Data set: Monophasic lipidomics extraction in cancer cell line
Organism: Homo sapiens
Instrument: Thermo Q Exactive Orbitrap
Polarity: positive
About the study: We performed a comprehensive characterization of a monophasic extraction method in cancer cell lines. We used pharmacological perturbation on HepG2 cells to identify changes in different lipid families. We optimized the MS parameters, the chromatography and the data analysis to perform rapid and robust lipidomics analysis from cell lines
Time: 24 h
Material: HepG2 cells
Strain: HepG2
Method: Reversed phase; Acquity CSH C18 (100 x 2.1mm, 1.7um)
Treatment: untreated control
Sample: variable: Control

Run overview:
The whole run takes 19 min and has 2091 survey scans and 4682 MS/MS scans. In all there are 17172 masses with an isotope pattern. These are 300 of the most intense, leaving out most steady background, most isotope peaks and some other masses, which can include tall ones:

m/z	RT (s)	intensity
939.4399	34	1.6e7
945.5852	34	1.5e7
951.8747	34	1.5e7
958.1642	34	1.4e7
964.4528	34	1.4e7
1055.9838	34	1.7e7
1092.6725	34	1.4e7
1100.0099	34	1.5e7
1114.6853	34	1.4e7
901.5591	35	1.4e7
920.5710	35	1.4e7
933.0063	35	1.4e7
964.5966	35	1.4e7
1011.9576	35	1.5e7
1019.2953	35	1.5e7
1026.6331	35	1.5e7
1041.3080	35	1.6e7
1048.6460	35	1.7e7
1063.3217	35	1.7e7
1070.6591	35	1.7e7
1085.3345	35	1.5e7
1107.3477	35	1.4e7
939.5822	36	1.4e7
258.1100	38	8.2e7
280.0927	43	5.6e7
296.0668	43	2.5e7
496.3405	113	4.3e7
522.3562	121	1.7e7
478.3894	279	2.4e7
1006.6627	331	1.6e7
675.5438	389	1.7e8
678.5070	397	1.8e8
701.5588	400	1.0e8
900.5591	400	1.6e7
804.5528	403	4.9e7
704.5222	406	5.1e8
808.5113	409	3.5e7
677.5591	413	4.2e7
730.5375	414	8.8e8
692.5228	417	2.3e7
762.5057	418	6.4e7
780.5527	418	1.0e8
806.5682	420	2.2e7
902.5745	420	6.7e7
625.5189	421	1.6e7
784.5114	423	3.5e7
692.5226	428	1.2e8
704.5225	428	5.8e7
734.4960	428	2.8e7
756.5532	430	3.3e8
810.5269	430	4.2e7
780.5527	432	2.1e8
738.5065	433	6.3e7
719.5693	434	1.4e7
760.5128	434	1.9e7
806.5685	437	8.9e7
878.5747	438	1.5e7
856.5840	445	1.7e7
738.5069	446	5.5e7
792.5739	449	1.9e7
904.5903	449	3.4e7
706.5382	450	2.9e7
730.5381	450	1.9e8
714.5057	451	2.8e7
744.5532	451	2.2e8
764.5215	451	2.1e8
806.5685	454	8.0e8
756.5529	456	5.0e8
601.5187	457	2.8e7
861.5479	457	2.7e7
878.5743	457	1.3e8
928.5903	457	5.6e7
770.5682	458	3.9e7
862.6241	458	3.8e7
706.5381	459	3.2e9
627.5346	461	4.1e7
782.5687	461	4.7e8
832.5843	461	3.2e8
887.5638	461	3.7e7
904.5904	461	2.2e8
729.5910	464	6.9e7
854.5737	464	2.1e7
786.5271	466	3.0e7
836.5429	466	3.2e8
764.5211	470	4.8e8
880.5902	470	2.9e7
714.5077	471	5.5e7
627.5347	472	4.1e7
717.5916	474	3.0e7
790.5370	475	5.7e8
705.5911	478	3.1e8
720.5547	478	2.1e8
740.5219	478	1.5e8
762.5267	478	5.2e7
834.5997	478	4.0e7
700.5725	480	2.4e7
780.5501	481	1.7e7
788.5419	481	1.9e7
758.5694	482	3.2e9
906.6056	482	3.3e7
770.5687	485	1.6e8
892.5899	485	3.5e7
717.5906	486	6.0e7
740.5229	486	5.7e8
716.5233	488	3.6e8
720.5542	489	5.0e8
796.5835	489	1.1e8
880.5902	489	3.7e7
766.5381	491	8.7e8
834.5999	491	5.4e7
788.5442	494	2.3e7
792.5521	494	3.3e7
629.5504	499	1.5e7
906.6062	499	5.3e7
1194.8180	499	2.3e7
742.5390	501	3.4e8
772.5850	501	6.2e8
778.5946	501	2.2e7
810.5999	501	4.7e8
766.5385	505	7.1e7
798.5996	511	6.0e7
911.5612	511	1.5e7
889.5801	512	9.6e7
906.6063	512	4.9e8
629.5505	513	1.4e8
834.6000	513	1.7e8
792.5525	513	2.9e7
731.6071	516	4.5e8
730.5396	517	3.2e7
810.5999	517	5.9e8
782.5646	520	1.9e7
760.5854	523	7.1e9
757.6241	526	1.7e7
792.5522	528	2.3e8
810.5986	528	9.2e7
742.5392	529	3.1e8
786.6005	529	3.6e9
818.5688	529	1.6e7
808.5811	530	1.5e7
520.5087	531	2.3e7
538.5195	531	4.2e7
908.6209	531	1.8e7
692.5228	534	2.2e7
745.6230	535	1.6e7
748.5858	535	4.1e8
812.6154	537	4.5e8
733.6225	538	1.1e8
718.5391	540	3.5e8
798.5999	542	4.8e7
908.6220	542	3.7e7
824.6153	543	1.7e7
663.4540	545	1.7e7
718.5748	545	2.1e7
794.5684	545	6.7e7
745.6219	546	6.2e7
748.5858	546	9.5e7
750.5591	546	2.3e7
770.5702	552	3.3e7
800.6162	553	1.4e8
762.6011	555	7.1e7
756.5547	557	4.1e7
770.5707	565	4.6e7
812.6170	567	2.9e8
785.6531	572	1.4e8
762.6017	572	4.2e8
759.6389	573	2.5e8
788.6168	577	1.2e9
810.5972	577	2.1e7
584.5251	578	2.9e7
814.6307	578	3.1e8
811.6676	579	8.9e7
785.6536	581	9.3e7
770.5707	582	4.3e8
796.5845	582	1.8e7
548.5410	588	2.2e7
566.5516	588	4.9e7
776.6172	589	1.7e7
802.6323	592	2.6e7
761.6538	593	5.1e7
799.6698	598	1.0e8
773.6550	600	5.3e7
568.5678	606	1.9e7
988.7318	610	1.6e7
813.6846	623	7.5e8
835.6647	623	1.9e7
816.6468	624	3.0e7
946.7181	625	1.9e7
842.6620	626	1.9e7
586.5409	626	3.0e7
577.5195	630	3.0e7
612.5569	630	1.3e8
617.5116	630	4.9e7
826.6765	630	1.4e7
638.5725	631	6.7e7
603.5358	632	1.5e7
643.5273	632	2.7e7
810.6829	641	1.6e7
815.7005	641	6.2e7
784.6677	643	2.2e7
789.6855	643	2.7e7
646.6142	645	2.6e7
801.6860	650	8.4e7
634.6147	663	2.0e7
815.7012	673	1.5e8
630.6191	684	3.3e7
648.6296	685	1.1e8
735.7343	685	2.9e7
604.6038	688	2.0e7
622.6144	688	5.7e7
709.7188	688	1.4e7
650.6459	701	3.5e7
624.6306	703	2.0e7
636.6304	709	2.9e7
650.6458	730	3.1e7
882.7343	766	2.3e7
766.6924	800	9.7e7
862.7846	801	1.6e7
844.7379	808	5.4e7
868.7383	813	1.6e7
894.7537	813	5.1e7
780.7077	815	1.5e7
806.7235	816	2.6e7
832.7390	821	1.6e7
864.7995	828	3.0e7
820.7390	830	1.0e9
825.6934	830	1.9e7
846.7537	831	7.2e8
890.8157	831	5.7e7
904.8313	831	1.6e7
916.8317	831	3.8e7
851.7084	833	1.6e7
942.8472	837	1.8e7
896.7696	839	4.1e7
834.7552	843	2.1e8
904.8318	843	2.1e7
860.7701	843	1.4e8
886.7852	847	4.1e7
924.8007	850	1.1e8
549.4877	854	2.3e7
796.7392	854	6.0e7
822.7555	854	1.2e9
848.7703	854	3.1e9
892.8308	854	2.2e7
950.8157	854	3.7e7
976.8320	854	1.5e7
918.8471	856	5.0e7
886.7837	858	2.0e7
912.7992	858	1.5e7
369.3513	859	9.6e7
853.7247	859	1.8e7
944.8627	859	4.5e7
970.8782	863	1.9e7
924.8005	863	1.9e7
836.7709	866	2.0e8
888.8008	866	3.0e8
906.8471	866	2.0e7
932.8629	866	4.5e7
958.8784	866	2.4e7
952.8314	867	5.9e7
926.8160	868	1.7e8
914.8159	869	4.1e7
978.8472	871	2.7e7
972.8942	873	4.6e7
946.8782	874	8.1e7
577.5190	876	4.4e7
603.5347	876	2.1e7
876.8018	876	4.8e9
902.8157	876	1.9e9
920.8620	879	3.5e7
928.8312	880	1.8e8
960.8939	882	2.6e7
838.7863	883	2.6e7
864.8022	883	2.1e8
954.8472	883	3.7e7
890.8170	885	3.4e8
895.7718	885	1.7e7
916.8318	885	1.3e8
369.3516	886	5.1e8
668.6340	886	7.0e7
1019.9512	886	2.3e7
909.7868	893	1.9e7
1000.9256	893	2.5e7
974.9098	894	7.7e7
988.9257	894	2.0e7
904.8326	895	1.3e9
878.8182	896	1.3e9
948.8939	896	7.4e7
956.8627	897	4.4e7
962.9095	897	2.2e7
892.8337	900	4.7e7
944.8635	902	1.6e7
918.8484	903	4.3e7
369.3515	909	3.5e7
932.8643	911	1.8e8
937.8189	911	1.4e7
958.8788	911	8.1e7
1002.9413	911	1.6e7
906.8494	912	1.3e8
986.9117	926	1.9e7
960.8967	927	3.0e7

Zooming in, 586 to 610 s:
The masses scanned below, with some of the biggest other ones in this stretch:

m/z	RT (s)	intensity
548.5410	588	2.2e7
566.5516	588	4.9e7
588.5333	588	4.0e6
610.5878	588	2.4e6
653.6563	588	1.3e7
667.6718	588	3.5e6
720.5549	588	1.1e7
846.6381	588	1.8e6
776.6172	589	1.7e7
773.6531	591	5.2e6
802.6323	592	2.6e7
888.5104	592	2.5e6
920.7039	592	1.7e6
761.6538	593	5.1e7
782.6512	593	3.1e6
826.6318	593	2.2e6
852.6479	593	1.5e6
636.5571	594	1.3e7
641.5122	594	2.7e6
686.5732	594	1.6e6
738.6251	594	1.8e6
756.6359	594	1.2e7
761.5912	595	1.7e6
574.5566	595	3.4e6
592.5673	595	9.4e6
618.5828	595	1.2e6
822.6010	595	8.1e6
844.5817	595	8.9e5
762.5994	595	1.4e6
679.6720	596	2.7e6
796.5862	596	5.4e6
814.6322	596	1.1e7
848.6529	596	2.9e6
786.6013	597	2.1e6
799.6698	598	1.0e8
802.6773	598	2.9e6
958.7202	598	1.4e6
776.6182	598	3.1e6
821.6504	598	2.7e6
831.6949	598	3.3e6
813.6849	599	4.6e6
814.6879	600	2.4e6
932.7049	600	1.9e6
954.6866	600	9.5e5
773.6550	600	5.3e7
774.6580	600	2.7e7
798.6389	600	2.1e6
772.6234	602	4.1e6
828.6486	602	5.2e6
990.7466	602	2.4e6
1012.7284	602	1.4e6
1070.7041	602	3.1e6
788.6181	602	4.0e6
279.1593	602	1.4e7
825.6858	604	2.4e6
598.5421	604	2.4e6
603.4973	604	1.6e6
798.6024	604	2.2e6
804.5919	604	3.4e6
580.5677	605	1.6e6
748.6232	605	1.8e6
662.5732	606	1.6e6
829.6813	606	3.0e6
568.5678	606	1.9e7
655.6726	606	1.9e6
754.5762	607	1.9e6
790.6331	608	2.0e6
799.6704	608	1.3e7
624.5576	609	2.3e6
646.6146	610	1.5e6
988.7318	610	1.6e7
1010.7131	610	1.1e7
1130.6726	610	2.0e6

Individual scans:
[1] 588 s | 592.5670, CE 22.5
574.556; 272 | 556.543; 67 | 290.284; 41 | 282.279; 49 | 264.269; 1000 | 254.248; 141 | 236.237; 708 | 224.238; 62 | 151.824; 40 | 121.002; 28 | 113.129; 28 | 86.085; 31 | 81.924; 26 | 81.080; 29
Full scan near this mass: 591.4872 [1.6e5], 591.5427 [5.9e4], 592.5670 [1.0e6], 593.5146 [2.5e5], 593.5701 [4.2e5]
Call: Lipid: Cer 38:2;O2 (C38H73NO3, [M+H]+).
Fragment ions: 574.556 C38H72NO2+; 556.543 C38H70NO+; 290.284 C20H36N+; 282.279 C18H36NO+; 264.269 C18H34N+; 254.248 C16H32NO+; 236.237 C16H30N+; 224.238 C15H30N+

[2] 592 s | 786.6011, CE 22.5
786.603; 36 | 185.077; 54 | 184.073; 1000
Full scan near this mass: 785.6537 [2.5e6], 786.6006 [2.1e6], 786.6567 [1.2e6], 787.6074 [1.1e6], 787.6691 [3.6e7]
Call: Composition C44H85NO8P+; not identified further. Estimated probability 1.00.
Fragment ions: 786.603 precursor; 184.073 C5H15NO4P+

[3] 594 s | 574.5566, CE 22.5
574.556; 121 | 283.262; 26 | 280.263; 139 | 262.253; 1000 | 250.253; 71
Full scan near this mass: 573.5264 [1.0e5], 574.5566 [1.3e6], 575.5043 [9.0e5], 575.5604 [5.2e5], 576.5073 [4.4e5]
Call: Comes out with scan 1, which has this ion among its fragments, so it may be a piece broken off in the ion source. Without that clue: Composition C38H72NO2+; not identified further. Estimated probability 1.00.
Fragment ions: 574.556 precursor; 280.263 C18H34NO+; 262.253 C18H32N+; 250.253 C17H32N+

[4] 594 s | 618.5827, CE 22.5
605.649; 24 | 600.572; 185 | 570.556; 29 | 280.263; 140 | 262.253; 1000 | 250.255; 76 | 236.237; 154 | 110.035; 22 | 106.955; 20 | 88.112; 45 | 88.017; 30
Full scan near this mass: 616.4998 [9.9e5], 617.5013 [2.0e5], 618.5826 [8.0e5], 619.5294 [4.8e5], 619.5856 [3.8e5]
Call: Tentatively the lipid Cer 40:3;O2 (C40H75NO3, [M+H]+). Estimated probability 0.68.
Fragment ions: 600.572 C40H74NO2+; 280.263 C18H34NO+; 262.253 C18H32N+; 236.237 C16H30N+; 88.112 C5H14N+

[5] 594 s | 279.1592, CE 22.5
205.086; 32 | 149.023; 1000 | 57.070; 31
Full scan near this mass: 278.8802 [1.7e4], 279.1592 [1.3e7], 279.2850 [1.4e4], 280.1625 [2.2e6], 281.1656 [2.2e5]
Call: Composition C16H23O4+; not identified further. Estimated probability 1.00. Class: Benzene and substituted derivatives.
Possible structures for C16H22O4 [M+H]+ (probability): 0.44 Dibutyl phthalate, CCCCOC(=O)c1ccccc1C(=O)OCCCC; 0.07 Diisobutyl phthalate, CC(C)COC(=O)c1ccccc1C(=O)OCC(C)C; 0.06 Butyl isobutyl phthalate, CCCCOC(=O)c1ccccc1C(=O)OCC(C)C; 0.05 Octyl hydrogen phthalate, CCCCCCCCOC(=O)c1ccccc1C(=O)O; 0.38 other
Fragment ions: 149.023 C8H5O3+

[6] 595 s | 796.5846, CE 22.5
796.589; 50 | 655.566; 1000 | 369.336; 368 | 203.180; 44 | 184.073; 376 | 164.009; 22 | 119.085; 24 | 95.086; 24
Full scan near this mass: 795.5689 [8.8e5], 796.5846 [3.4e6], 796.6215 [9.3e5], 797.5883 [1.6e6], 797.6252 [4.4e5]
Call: Composition C45H83NO8P+; not identified further. Estimated probability 1.00. Class: Glycerophospholipids.
Fragment ions: 796.589 precursor; 655.566 C43H75O4+; 369.336 C23H45O3+; 203.180 C15H23+; 184.073 C5H15NO4P+

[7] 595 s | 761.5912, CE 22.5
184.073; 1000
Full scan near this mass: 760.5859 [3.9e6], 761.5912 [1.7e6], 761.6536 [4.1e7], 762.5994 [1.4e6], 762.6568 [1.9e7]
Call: Likely the lipid PC 34:1 (C42H82NO8P, [M+H]+). The selected precursor is its M+1 isotope peak. Estimated probability 0.90. The spectrum may be mixed.

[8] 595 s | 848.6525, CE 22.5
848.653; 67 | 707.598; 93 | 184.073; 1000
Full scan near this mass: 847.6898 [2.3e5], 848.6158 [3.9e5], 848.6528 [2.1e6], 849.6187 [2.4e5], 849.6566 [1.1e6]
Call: Level 3: PC O-42:6 | C50H90NO7P | [M+H]+.
Fragment ions: 848.653 precursor; 184.073 C5H15NO4P+

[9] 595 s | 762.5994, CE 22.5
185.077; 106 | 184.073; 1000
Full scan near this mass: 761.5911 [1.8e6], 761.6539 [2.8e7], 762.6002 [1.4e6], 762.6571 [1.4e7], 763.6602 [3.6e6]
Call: Likely formula C42H84NO8P ([M+H]+, ion C42H85NO8P+). Estimated probability 1.00. Class: Glycerophospholipids.
Fragment ions: 184.073 C5H15NO4P+

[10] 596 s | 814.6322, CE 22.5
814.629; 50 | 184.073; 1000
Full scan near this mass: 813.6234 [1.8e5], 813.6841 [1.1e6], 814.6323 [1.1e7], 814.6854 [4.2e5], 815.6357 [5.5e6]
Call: Likely formula C46H88NO8P ([M+H]+, ion C46H89NO8P+). Estimated probability 1.00. Class: Glycerophospholipids.
Fragment ions: 814.629 precursor; 184.073 C5H15NO4P+

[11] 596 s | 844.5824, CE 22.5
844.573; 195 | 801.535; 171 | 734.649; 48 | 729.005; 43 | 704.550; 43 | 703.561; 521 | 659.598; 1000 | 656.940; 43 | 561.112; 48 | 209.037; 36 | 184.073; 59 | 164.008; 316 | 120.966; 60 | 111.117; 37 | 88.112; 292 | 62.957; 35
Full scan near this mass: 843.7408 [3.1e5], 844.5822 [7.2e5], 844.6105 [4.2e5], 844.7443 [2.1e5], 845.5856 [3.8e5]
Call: Composition C47H84NNaO8P+; not identified further. Estimated probability 0.97. Class: Glycerophospholipids. This ion alone may not settle the call.
Fragment ions: 844.573 precursor; 164.008 C2H8NNaO4P+; 88.112 C5H14N+

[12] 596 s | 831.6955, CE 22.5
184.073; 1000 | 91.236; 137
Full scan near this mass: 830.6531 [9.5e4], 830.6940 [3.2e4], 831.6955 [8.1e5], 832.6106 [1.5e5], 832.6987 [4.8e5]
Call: Likely formula C47H95N2O7P ([M+H]+, ion C47H96N2O7P+). Estimated probability 0.78.
Fragment ions: 184.073 C5H15NO4P+

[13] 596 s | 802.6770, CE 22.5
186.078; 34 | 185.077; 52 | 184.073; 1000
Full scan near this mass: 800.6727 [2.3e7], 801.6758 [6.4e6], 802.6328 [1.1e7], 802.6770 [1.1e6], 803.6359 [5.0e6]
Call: Ion formula probably C45H93N3O6P+. This ion alone may not settle the call. Estimated probability 0.79. The spectrum may be mixed.
Fragment ions: 184.073 C5H15NO4P+

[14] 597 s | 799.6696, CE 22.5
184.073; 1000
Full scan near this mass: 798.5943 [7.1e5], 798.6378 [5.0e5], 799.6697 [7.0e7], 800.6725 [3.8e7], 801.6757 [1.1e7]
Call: Lipid SM 41:2;O2 (C46H91N2O6P, [M+H]+); chains and positions are not fixed. Estimated probability 0.99.
Fragment ions: 184.073 C5H15NO4P+

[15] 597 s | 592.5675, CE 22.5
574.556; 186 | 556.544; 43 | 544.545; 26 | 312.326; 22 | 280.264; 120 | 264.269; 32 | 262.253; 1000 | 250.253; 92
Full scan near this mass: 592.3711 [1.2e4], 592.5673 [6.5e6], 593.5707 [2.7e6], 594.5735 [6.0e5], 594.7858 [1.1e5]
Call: Tentatively the lipid Cer 38:2;O2 (C38H73NO3, [M+H]+). Estimated probability 0.58.
Fragment ions: 574.556 C38H72NO2+; 556.544 C38H70NO+; 280.264 C18H34NO+; 262.253 C18H32N+; 250.253 C17H32N+

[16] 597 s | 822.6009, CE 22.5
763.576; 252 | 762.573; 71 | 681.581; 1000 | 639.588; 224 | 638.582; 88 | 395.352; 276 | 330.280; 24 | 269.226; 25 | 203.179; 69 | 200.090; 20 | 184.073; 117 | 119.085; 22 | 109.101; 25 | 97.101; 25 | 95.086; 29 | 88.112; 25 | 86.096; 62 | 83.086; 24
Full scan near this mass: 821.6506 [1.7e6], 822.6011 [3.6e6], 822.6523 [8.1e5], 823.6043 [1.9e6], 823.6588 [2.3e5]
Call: Composition C47H85NO8P+; not identified further. Estimated probability 0.99. Class: Glycerophospholipids.
Fragment ions: 681.581 C45H77O4+; 395.352 C25H47O3+; 203.179 C15H23+; 184.073 C5H15NO4P+; 86.096 C5H12N+

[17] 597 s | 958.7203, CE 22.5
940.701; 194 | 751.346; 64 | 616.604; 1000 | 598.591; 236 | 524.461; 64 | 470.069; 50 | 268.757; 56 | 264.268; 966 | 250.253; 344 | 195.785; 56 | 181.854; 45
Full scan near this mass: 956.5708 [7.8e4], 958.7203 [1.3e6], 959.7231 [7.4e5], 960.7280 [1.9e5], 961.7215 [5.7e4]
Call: Tentatively the lipid Hex2Cer 41:2;O2 (C53H99NO13, [M+H]+). Estimated probability 0.51.
Fragment ions: 616.604 C41H78NO2+; 598.591 C41H76NO+; 264.268 C18H34N+; 250.253 C17H32N+

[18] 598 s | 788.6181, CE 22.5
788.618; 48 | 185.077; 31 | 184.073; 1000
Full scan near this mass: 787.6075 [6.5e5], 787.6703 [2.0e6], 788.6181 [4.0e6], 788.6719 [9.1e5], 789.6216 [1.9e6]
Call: Likely formula C44H86NO8P ([M+H]+, ion C44H87NO8P+). Estimated probability 0.99. Class: Glycerophospholipids.
Fragment ions: 788.618 precursor; 184.073 C5H15NO4P+

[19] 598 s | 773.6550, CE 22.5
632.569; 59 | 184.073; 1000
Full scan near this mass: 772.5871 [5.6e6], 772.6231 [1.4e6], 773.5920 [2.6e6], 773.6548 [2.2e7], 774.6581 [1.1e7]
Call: Lipid SM 39:1;O2 (C44H89N2O6P, [M+H]+); chains and positions are not fixed. Estimated probability 0.97.
Fragment ions: 184.073 C5H15NO4P+

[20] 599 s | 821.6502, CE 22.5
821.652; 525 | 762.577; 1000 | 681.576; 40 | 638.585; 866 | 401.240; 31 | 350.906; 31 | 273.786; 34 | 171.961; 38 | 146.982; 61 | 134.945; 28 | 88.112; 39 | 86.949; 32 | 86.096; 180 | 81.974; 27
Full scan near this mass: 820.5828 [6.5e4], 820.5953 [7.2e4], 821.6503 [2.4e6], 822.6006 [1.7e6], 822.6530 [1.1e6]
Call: Elutes with scan 14, and the two masses fit one molecule, C46H91N2O6P, as [M+H]+ there and [M+Na]+ here. So this ion is probably C46H91N2NaO6P+.
Fragment ions: 821.652 precursor; 762.577 C43H82NNaO6P+; 146.982 C2H5NaO4P+; 86.096 C5H12N+

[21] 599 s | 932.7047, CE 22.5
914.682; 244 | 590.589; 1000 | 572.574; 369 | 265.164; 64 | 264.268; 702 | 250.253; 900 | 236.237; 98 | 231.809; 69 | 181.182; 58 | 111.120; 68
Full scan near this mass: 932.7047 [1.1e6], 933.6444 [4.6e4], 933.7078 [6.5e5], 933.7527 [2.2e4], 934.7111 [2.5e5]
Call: Tentatively the lipid Hex2Cer 39:1;O2 (C51H97NO13, [M+H]+). Estimated probability 0.56.
Fragment ions: 590.589 C39H76NO2+; 572.574 C39H74NO+; 265.164 C12H25O6+; 264.268 C18H34N+; 250.253 C17H32N+; 236.237 C16H30N+

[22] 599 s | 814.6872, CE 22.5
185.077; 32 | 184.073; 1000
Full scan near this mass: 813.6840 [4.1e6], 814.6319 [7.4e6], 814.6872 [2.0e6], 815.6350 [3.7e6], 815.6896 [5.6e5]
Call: Likely the lipid SM 42:2;O2 (C47H93N2O6P, [M+H]+). The selected precursor is its M+1 isotope peak. Estimated probability 0.88. The spectrum may be mixed.

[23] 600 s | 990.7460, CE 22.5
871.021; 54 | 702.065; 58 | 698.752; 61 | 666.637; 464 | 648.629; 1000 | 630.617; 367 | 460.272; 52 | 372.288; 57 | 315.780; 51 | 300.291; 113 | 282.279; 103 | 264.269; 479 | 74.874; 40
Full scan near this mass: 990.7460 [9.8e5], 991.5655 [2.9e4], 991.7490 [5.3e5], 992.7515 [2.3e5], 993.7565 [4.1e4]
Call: Tentatively the lipid Hex2Cer 42:0;O4 (C54H105NO15, [M+H-H2O]+). Estimated probability 0.63.
Fragment ions: 698.752 C49H96N+; 666.637 C42H84NO4+; 648.629 C42H82NO3+; 630.617 C42H80NO2+; 460.272 C26H38NO6+; 372.288 C24H38NO2+; 300.291 C18H38NO2+; 282.279 C18H36NO+; 264.269 C18H34N+

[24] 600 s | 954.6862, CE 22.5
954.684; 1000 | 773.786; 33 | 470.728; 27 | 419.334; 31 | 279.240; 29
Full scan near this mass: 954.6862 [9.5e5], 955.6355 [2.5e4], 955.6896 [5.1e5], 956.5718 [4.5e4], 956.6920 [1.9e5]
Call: Elutes with scan 21, and together they fit one molecule, C51H97NO13, as [M+H]+ there and [M+Na]+ here. The ion is then C51H97NNaO13+.

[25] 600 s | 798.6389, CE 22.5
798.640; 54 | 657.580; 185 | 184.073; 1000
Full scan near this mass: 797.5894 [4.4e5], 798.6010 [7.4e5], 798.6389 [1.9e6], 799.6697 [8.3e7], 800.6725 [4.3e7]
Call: Likely the lipid PC O-38:3 (C46H88NO7P, [M+H]+). Estimated probability 0.82.
Fragment ions: 798.640 precursor; 657.580 C43H77O4+; 184.073 C5H15NO4P+

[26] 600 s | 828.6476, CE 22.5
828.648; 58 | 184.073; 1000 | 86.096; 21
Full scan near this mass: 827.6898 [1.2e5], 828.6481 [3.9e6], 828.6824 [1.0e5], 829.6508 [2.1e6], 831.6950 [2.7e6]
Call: Ion formula probably C47H91NO8P+.
Fragment ions: 828.648 precursor; 184.073 C5H15NO4P+

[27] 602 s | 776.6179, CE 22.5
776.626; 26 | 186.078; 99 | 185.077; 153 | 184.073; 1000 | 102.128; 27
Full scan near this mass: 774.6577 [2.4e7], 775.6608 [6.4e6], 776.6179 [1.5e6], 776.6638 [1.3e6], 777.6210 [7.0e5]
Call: [M+H]+ of PC 35:0, C43H86NO8P (rule-based lipid annotation).
Fragment ions: 184.073 C5H15NO4P+

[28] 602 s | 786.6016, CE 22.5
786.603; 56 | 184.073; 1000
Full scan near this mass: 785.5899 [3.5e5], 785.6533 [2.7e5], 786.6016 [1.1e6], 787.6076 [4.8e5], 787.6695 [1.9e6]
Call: phosphatidylcholine; PC 36:2; C44H84NO8P; [M+H]+.
Fragment ions: 786.603 precursor; 184.073 C5H15NO4P+

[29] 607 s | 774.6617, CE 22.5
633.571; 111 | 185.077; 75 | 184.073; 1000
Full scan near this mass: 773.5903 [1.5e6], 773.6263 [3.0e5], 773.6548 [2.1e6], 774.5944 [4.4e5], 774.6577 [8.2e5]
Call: Likely the lipid SM 39:1;O2 (C44H89N2O6P, [M+H]+). The selected precursor is its M+1 isotope peak. Estimated probability 0.75.

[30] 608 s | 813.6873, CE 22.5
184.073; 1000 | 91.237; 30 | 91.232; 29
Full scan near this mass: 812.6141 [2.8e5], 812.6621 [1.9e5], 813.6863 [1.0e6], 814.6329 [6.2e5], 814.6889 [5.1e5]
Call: Likely the lipid SM 42:2;O2 (C47H93N2O6P, [M+H]+). Estimated probability 0.82.
Fragment ions: 184.073 C5H15NO4P+

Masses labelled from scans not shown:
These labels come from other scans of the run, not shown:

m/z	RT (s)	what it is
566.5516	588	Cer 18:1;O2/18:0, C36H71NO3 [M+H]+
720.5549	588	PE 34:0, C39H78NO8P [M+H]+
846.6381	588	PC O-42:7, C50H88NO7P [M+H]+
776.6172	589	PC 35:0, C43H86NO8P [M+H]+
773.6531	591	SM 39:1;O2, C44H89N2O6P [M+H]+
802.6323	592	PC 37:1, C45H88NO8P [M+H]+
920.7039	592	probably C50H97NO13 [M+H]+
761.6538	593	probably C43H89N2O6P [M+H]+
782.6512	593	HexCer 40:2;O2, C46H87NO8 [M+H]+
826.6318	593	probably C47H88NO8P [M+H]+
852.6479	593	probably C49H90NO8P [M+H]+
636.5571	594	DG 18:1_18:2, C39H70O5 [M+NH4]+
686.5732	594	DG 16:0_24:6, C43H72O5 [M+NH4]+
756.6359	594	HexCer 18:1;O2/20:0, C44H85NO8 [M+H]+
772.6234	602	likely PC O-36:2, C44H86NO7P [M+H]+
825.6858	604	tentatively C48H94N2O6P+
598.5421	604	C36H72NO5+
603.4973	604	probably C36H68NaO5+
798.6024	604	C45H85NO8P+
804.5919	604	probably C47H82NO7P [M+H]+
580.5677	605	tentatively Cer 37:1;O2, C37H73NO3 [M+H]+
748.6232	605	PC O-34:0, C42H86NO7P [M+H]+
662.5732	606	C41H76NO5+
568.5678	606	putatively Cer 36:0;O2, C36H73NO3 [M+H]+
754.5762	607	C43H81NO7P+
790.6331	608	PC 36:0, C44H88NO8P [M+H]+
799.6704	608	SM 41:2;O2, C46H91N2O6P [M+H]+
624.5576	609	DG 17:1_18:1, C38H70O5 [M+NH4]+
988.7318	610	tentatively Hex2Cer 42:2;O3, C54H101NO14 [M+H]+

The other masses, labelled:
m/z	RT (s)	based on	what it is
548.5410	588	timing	probably [M+H-H2O]+ of the molecule that gives 566.5516 (Cer 18:1;O2/18:0)
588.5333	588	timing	probably [M+Na]+ of the molecule that gives 566.5516 (Cer 18:1;O2/18:0)
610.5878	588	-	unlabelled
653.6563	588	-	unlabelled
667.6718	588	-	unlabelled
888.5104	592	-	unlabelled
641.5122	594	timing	probably [M+Na]+ of the molecule that gives 636.5571 (DG 18:1_18:2)
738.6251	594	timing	probably [M+H-H2O]+ of the molecule that gives 756.6359 (HexCer 18:1;O2/20:0)
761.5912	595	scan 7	perhaps an isotope peak of C42H83NO8P+
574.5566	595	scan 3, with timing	C38H72NO2+, probably an in-source fragment of the molecule that gives 592.5673 (Cer 38:2;O2)
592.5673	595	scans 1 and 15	Cer 38:2;O2, C38H73NO3 [M+H]+
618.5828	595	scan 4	tentatively Cer 40:3;O2, C40H75NO3 [M+H]+
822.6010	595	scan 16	C47H85NO8P+
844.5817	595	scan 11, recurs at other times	probably C47H84NNaO8P+ (perhaps background, or a peak's tail)
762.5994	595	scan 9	probably C42H84NO8P [M+H]+
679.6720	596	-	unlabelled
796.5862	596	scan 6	C45H83NO8P+
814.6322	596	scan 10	probably C46H88NO8P [M+H]+
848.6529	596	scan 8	PC O-42:6, C50H90NO7P [M+H]+
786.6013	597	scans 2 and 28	PC 36:2, C44H84NO8P [M+H]+
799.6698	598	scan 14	SM 41:2;O2, C46H91N2O6P [M+H]+
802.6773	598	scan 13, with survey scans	probably an isotope peak of 799.6698, and not the ion that its scan alone suggests
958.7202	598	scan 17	tentatively Hex2Cer 41:2;O2, C53H99NO13 [M+H]+
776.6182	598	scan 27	PC 35:0, C43H86NO8P [M+H]+
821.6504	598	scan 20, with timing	probably [M+Na]+ of the molecule that gives 799.6698 (SM 41:2;O2)
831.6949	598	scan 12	probably C47H95N2O7P [M+H]+
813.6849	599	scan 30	likely SM 42:2;O2, C47H93N2O6P [M+H]+
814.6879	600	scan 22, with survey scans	probably an isotope peak of 813.6849
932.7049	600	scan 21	tentatively Hex2Cer 39:1;O2, C51H97NO13 [M+H]+
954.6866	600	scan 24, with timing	probably [M+Na]+ of the molecule that gives 932.7049 (tentatively Hex2Cer 39:1;O2)
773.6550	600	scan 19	SM 39:1;O2, C44H89N2O6P [M+H]+
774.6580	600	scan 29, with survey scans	probably an isotope peak of 773.6550
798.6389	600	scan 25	likely PC O-38:3, C46H88NO7P [M+H]+
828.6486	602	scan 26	tentatively C47H91NO8P+
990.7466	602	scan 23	tentatively Hex2Cer 42:0;O4, C54H105NO15 [M+H-H2O]+
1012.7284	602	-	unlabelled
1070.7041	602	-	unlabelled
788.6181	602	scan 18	probably C44H86NO8P [M+H]+
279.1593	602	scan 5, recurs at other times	C16H23O4+ (perhaps background, or a peak's tail)
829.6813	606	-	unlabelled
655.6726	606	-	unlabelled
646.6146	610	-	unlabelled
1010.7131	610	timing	probably [M+Na]+ of the molecule that gives 988.7318 (tentatively Hex2Cer 42:2;O3)
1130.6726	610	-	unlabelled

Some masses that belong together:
- At 588 s, 3 masses probably come from one molecule, Cer 18:1;O2/18:0 (C36H71NO3): 566.5516 [M+H]+, 588.5333 [M+Na]+ and 548.5410 [M+H-H2O]+.
- At 594 s, 2 masses probably come from one molecule, DG 18:1_18:2 (C39H70O5): 636.5571 [M+NH4]+ and 641.5122 [M+Na]+.
- At 594 s, 2 masses probably come from one molecule, HexCer 18:1;O2/20:0 (C44H85NO8): 756.6359 [M+H]+ and 738.6251 [M+H-H2O]+.
- At 595 s, 2 masses probably come from one molecule, Cer 38:2;O2 (C38H73NO3): 592.5673 [M+H]+ and 574.5566 fragment.
- At 598 s, 2 masses probably come from one molecule, SM 41:2;O2 (C46H91N2O6P): 799.6698 [M+H]+ and 821.6504 [M+Na]+.
- At 600 s, 2 masses probably come from one molecule, tentatively Hex2Cer 39:1;O2 (C51H97NO13): 932.7049 [M+H]+ and 954.6866 [M+Na]+.
- At 610 s, 2 masses probably come from one molecule, tentatively Hex2Cer 42:2;O3 (C54H101NO14): 988.7318 [M+H]+ and 1010.7131 [M+Na]+.